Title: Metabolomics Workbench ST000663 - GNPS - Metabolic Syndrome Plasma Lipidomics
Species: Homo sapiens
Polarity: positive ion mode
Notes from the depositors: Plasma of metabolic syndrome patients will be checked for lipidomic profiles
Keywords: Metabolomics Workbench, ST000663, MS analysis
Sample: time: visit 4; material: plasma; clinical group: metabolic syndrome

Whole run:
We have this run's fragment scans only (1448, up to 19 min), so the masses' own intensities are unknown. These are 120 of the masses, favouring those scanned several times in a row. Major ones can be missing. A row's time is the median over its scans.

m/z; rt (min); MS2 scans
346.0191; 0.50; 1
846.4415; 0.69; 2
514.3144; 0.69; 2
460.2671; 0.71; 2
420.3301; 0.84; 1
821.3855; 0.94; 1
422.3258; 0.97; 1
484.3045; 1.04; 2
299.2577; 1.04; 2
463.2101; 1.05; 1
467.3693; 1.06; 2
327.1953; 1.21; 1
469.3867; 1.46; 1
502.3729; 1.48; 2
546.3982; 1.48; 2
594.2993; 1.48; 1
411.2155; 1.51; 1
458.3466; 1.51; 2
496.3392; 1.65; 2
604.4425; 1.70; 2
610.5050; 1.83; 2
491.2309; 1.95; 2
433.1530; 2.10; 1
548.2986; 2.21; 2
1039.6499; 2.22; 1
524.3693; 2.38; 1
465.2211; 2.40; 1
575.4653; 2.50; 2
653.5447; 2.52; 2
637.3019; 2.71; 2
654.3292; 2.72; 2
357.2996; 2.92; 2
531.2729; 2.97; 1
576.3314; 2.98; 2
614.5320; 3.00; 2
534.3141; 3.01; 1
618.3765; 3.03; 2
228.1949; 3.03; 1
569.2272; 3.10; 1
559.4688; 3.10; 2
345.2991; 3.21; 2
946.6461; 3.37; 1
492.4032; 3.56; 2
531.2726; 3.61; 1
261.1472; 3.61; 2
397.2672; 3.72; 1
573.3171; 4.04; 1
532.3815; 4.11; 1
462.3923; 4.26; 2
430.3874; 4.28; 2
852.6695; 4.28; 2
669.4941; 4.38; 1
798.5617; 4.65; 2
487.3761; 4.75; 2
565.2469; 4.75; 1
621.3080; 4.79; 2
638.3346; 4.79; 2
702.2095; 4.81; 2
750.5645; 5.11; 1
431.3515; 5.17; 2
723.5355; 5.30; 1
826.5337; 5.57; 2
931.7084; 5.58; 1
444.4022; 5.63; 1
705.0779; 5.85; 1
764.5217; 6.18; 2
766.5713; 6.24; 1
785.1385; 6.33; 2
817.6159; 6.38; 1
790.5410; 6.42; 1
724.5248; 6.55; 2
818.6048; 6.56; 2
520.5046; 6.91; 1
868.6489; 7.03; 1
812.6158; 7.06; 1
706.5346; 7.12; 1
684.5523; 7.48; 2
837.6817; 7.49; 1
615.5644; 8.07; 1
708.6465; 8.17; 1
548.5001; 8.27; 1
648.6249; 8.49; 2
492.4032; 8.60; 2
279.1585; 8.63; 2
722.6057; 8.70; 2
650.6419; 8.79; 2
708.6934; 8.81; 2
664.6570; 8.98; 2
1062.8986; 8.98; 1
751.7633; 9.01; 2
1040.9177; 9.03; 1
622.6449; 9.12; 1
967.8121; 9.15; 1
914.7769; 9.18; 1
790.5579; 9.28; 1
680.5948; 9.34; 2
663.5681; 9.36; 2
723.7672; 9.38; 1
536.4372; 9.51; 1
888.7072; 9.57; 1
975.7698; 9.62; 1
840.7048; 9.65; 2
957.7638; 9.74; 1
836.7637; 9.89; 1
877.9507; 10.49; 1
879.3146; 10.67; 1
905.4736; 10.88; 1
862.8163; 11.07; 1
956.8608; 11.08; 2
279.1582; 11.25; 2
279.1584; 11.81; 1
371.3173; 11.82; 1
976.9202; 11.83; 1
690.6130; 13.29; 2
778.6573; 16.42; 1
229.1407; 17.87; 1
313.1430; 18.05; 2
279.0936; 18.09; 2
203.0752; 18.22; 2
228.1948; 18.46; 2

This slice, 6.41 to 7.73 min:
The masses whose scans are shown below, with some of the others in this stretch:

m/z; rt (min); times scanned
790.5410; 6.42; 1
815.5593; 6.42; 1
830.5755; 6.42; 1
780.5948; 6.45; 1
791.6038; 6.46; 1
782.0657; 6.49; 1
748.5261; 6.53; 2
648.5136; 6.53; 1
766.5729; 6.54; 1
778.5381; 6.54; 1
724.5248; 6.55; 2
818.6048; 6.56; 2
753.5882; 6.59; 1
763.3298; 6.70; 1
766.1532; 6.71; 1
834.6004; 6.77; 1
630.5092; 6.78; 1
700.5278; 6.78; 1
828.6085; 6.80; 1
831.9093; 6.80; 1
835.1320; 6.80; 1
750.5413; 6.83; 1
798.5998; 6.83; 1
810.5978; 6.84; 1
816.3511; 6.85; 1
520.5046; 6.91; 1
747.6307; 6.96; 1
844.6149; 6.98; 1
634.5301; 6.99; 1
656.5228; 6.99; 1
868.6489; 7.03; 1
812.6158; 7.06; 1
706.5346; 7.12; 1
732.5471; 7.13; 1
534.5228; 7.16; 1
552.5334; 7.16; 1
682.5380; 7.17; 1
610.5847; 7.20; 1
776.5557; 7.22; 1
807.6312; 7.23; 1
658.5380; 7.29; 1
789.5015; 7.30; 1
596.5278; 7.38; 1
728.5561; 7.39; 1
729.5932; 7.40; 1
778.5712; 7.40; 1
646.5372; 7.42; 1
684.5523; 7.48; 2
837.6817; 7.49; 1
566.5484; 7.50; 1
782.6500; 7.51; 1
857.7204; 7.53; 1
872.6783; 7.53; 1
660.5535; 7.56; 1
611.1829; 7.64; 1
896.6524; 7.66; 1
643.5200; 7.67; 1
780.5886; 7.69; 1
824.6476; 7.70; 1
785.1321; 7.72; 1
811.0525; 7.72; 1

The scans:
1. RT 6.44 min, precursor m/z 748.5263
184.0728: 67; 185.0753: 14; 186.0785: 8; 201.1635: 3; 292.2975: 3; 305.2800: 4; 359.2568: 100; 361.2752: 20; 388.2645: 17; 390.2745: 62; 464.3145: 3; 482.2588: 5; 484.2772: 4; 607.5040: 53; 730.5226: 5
Ion formula C43H75NO7P+; adduct and structure open. Estimated probability 1.00. Likely class: Glycerophospholipids.
Peak formulas, by exact mass: 184.0728 = C5H15NO4P+ | 359.2568 = C23H35O3+ | 361.2752 = C23H37O3+ | 388.2645 = C27H34NO+ | 390.2745 = C24H38O4+• | 730.5226 = C43H73NO6P+ (H2O lost)

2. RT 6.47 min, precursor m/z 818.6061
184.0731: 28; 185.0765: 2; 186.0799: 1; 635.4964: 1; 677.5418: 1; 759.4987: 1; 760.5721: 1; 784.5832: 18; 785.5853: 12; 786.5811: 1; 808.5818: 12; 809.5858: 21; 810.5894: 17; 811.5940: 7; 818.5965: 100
Level 3: PC O-40:7 | C48H84NO7P | [M+H]+.
Peak formulas, by exact mass: 184.0731 = C5H15NO4P+

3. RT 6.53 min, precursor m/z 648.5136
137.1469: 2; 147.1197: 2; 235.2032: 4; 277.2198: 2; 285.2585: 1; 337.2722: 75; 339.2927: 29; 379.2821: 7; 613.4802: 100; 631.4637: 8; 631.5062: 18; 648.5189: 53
Ion formula C39H70NO6+; adduct and structure open. Estimated probability 0.98. Likely class: Glycerolipids.
Peak formulas, by exact mass: 337.2722 = C21H37O3+ | 339.2927 = C24H37N+• | 613.4802 = C39H65O5+ (H2O + NH3 lost) | 648.5189 = precursor

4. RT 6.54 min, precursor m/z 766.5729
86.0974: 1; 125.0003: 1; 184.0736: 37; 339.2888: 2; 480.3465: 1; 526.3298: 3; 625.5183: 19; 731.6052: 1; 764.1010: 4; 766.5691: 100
ether phosphatidylcholine; PC O-36:5; C44H80NO7P; [M+H]+.
Peak formulas, by exact mass: 184.0736 = C5H15NO4P+ | 339.2888 = C21H39O3+ | 526.3298 = C28H49NO6P+ | 766.5691 = precursor

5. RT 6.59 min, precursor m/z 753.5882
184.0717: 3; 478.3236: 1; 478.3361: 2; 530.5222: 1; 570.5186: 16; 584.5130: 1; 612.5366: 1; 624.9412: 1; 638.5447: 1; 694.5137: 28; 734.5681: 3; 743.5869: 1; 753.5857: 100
Lipid SM 36:1;O2 (C41H83N2O6P, [M+Na]+); chains and positions are not fixed. Estimated probability 0.94.
Peak formulas, by exact mass: 694.5137 = C38H74NNaO6P+ (C3H9N lost) | 753.5857 = precursor

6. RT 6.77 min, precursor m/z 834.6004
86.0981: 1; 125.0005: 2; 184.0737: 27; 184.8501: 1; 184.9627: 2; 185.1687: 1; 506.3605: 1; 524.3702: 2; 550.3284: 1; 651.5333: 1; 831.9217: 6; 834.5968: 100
phosphatidylcholine; PC 40:6; C48H84NO8P; [M+H]+.
Peak formulas, by exact mass: 125.0005 = C2H6O4P+ | 184.0737 = C5H15NO4P+ | 524.3702 = C26H55NO7P+ | 834.5968 = precursor

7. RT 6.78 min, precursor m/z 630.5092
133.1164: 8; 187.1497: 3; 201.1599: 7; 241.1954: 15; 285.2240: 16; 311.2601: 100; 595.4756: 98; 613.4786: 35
C39H68NO5+; most likely C39H64O5 as [M+NH4]+. No structure assigned. Estimated probability 0.95. Likely class: Glycerolipids.
Peak formulas, by exact mass: 241.1954 = C18H25+ | 311.2601 = C19H35O3+ | 595.4756 = C39H63O4+ (H2O + NH3 lost)

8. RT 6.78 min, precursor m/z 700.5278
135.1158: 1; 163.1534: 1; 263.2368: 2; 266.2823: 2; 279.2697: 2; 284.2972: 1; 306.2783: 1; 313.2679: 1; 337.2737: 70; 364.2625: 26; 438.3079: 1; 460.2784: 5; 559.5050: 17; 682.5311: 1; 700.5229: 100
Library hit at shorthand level: PE O-34:3 | C39H74NO7P | [M+H]+. Only the total of carbons and double bonds is known. Class: ether phosphatidylethanolamine.
Peak formulas, by exact mass: 263.2368 = C18H31O+ | 279.2697 = C19H35O+ | 306.2783 = C20H36NO+ | 337.2737 = C21H37O3+ | 700.5229 = precursor

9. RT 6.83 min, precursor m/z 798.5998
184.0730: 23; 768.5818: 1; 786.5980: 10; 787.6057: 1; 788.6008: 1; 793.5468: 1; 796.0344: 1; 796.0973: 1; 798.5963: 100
Ion formula C45H85NO8P+; adduct and structure open. Estimated probability 0.97. Likely class: Glycerophospholipids.
Peak formulas, by exact mass: 184.0730 = C5H15NO4P+ | 798.5963 = precursor

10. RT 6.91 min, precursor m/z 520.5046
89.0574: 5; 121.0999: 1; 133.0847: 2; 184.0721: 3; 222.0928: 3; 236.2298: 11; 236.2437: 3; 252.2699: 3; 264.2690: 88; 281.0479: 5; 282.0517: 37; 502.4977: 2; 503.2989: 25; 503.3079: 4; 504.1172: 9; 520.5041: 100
The fragments point to ceramide: Cer 18:1;O2/16:0, C34H67NO3, [M+H-H2O]+.
Peak formulas, by exact mass: 264.2690 = C18H34N+ | 520.5041 = precursor

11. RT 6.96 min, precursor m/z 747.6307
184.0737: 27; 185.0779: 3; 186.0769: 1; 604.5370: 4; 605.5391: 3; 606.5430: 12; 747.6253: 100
SM 37:0;O2, C42H87N2O6P, [M+H]+; sphingomyelin by its class-specific fragments. Sum composition; the individual chains are not resolved.
Peak formulas, by exact mass: 184.0737 = C5H15NO4P+

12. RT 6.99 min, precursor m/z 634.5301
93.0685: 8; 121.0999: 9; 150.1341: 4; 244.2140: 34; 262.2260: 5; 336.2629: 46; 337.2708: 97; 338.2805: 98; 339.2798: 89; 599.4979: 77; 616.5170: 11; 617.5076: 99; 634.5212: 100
Ion formula C39H70NO5+; adduct and structure open. What was isolated is the M+2 isotope of that ion.

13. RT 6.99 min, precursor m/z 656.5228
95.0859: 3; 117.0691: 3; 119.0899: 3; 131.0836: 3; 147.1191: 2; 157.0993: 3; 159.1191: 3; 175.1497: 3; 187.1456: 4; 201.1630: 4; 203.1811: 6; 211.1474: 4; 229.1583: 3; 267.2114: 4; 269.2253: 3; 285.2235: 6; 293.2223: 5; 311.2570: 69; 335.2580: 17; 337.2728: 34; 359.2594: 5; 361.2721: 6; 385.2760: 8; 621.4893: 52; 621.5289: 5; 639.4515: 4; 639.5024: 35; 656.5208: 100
Fragments are those of a diacylglycerol. Mass fits DG 38:7, C41H66O5, as [M+NH4]+. Sum composition; the individual chains are not resolved.
Peak formulas, by exact mass: 95.0859 = C7H11+ | 117.0691 = C9H9+ | 201.1630 = C15H21+ | 211.1474 = C16H19+ | 267.2114 = C20H27+ | 285.2235 = C20H29O+ | 311.2570 = C19H35O3+ | 335.2580 = C21H35O3+ | 337.2728 = C21H37O3+ | 359.2594 = C23H35O3+ | 361.2721 = C23H37O3+ | 385.2760 = C25H37O3+ | 621.4893 = C41H65O4+ (H2O + NH3 lost) | 639.5024 = C41H67O5+ (NH3 lost) | 656.5208 = precursor

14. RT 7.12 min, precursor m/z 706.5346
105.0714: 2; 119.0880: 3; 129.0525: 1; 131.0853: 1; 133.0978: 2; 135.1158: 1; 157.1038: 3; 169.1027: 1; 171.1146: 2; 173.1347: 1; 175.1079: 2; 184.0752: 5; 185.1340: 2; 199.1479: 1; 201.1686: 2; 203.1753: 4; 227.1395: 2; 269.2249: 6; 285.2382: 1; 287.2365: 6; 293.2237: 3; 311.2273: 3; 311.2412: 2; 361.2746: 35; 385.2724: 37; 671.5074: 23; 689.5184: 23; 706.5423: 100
The fragments point to diacylglycerol: DG 20:4_22:6, C45H68O5, [M+NH4]+.
Peak formulas, by exact mass: 199.1479 = C15H19+ | 287.2365 = C20H31O+ | 361.2746 = C23H37O3+ | 385.2724 = C25H37O3+ | 671.5074 = C45H67O4+ (H2O + NH3 lost) | 689.5184 = C45H69O5+ (NH3 lost) | 706.5423 = precursor

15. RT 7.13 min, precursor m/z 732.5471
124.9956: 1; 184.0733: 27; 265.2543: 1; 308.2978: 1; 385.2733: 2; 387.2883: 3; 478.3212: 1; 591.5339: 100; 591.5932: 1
Ion formula C40H79NO8P+; adduct and structure open. Estimated probability 0.99. Likely class: Glycerophospholipids.
Peak formulas, by exact mass: 184.0733 = C5H15NO4P+ | 591.5339 = C38H71O4+

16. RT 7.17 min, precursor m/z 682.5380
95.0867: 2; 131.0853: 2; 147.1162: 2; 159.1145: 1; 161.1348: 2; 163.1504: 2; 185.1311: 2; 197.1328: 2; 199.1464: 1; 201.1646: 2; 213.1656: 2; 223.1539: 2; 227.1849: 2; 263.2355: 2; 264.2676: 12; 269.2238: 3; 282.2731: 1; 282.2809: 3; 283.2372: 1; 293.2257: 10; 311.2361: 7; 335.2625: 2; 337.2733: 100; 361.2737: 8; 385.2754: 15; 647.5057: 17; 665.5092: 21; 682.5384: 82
Level 3: DG 40:8 | C43H68O5 | [M+NH4]+. Only the total of carbons and double bonds is known.
Peak formulas, by exact mass: 264.2676 = C18H34N+ | 293.2257 = C22H29+ | 311.2361 = C22H31O+ | 337.2733 = C21H37O3+ | 361.2737 = C23H37O3+ | 385.2754 = C25H37O3+ | 647.5057 = C43H67O4+ (H2O + NH3 lost) | 682.5384 = precursor

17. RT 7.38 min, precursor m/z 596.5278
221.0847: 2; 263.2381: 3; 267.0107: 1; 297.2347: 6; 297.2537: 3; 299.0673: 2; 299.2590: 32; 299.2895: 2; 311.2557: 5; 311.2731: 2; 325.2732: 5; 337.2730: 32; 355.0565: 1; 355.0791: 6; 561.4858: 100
Ion formula probably C36H70NO5+.
Peak formulas, by exact mass: 299.2590 = C18H35O3+ | 325.2732 = C20H37O3+ | 337.2730 = C21H37O3+ | 561.4858 = C36H65O4+ (H2O + NH3 lost)

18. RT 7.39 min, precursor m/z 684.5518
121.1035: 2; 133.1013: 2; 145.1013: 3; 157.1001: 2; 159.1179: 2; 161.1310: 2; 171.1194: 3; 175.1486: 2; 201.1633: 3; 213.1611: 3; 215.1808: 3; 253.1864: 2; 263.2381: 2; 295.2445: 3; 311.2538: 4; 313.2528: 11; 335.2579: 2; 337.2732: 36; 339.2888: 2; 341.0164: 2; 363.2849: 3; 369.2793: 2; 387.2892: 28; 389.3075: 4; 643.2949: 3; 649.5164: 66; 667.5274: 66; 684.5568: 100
Fragments are those of a diacylglycerol. Mass fits DG 18:2_22:5, C43H70O5, as [M+NH4]+.
Peak formulas, by exact mass: 145.1013 = C11H13+ | 201.1633 = C15H21+ | 215.1808 = C16H23+ | 313.2528 = C22H33O+ | 337.2732 = C21H37O3+ | 387.2892 = C25H39O3+ | 389.3075 = C25H41O3+ | 649.5164 = C43H69O4+ (H2O + NH3 lost) | 667.5274 = C43H71O5+ (NH3 lost) | 684.5568 = precursor

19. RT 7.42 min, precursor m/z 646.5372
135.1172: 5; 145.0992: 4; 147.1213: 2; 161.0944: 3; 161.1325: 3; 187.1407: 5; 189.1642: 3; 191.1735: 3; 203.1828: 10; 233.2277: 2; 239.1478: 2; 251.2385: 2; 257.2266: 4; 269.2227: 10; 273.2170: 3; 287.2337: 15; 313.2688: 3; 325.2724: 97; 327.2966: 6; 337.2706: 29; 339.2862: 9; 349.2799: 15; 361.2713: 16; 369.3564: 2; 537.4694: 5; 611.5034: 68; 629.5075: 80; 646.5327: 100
[M+NH4]+ of DG 17:1_20:4, C40H68O5 (rule-based lipid annotation).
Peak formulas, by exact mass: 135.1172 = C10H15+ | 257.2266 = C19H29+ | 325.2724 = C20H37O3+ | 537.4694 = C37H61O2+ | 611.5034 = C40H67O4+ (H2O + NH3 lost)

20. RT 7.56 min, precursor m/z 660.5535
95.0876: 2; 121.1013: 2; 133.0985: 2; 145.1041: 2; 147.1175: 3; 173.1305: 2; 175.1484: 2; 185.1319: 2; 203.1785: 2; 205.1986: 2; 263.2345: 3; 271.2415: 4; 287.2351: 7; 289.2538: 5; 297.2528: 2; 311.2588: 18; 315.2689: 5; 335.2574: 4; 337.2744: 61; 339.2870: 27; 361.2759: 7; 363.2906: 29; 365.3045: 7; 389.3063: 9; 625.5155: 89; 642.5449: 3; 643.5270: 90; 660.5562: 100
DG 38:5, C41H70O5, [M+NH4]+; diacylglycerol by its class-specific fragments.
Peak formulas, by exact mass: 271.2415 = C20H31+ | 289.2538 = C20H33O+ | 311.2588 = C19H35O3+ | 315.2689 = C22H35O+ | 335.2574 = C21H35O3+ | 337.2744 = C21H37O3+ | 361.2759 = C23H37O3+ | 363.2906 = C23H39O3+ | 365.3045 = C23H41O3+ | 389.3063 = C25H41O3+ | 643.5270 = C41H71O5+ (NH3 lost) | 660.5562 = precursor

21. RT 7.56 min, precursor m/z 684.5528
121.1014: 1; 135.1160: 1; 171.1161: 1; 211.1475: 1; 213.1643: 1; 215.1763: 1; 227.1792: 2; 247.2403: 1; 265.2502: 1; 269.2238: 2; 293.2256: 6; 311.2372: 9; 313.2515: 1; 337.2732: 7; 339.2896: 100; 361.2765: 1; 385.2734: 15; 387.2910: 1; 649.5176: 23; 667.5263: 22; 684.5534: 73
DG 18:1_22:6, C43H70O5, [M+NH4]+; diacylglycerol by its class-specific fragments.
Peak formulas, by exact mass: 293.2256 = C22H29+ | 311.2372 = C22H31O+ | 337.2732 = C21H37O3+ | 339.2896 = C21H39O3+ | 385.2734 = C25H37O3+ | 649.5176 = C43H69O4+ (H2O + NH3 lost) | 667.5263 = C43H71O5+ (NH3 lost) | 684.5534 = precursor

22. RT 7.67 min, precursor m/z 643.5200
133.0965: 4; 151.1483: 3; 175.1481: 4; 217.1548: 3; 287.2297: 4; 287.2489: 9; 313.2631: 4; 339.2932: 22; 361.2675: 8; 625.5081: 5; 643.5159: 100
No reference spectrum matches. No formula scored well. Low-mass fragments fit 151.1483 C11H19+, 133.0965 C5H13N2O2+.

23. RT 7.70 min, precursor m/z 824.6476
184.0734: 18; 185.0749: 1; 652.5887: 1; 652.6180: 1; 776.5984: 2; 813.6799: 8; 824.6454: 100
Lipid: PC O-40:4 (C48H90NO7P, [M+H]+).
Peak formulas, by exact mass: 184.0734 = C5H15NO4P+ | 776.5984 = C46H83NO6P+ | 824.6454 = precursor

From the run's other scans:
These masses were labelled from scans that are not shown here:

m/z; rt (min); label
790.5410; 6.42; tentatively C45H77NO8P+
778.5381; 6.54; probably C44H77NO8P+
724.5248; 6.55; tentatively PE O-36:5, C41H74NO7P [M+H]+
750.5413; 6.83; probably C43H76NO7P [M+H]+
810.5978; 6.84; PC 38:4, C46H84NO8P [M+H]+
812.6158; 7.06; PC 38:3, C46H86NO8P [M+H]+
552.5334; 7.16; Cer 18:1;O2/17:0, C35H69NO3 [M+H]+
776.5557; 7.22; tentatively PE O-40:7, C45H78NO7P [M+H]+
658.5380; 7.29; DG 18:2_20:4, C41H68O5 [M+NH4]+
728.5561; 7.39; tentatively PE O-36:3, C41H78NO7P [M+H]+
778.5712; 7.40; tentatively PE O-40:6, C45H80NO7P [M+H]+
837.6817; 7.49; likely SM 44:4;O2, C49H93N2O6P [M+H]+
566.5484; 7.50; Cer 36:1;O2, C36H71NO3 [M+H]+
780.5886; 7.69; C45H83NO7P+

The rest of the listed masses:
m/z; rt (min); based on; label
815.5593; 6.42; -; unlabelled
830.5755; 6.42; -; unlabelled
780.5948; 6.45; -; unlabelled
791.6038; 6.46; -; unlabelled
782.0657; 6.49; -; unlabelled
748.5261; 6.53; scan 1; C43H75NO7P+
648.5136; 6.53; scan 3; C39H70NO6+
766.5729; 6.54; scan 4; PC O-36:5, C44H80NO7P [M+H]+
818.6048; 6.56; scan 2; PC O-40:7, C48H84NO7P [M+H]+
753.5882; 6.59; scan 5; SM 36:1;O2, C41H83N2O6P [M+Na]+
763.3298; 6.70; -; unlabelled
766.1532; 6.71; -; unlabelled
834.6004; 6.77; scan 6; PC 40:6, C48H84NO8P [M+H]+
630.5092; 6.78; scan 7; probably C39H64O5 [M+NH4]+
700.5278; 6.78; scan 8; putatively PE O-34:3, C39H74NO7P [M+H]+
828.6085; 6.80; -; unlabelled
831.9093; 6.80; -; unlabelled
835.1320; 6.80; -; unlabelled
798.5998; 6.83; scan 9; C45H85NO8P+
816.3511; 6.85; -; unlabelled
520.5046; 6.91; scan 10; Cer 18:1;O2/16:0, C34H67NO3 [M+H-H2O]+
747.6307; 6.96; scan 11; SM 37:0;O2, C42H87N2O6P [M+H]+
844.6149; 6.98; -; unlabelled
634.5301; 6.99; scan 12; perhaps an isotope peak of C39H70NO5+
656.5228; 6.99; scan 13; DG 38:7, C41H66O5 [M+NH4]+
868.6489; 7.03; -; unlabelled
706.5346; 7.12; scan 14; DG 20:4_22:6, C45H68O5 [M+NH4]+
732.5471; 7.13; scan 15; C40H79NO8P+
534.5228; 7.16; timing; probably [M+H-H2O]+ of the molecule that gives 552.5334 (Cer 18:1;O2/17:0)
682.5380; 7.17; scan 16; DG 40:8, C43H68O5 [M+NH4]+
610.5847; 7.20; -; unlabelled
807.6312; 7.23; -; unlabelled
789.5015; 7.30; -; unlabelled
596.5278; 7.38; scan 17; tentatively C36H70NO5+
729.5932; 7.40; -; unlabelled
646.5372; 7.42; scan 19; DG 17:1_20:4, C40H68O5 [M+NH4]+
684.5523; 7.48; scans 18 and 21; DG 18:2_22:5, C43H70O5 [M+NH4]+
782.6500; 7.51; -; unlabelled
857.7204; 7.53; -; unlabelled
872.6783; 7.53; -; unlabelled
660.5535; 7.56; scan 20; DG 38:5, C41H70O5 [M+NH4]+
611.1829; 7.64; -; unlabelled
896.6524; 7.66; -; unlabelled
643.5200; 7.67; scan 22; unlabelled
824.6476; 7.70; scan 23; PC O-40:4, C48H90NO7P [M+H]+
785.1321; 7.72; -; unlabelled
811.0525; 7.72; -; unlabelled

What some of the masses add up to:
- At 7.16 min, 2 masses probably come from one molecule, Cer 18:1;O2/17:0 (C35H69NO3): 552.5334 [M+H]+ and 534.5228 [M+H-H2O]+.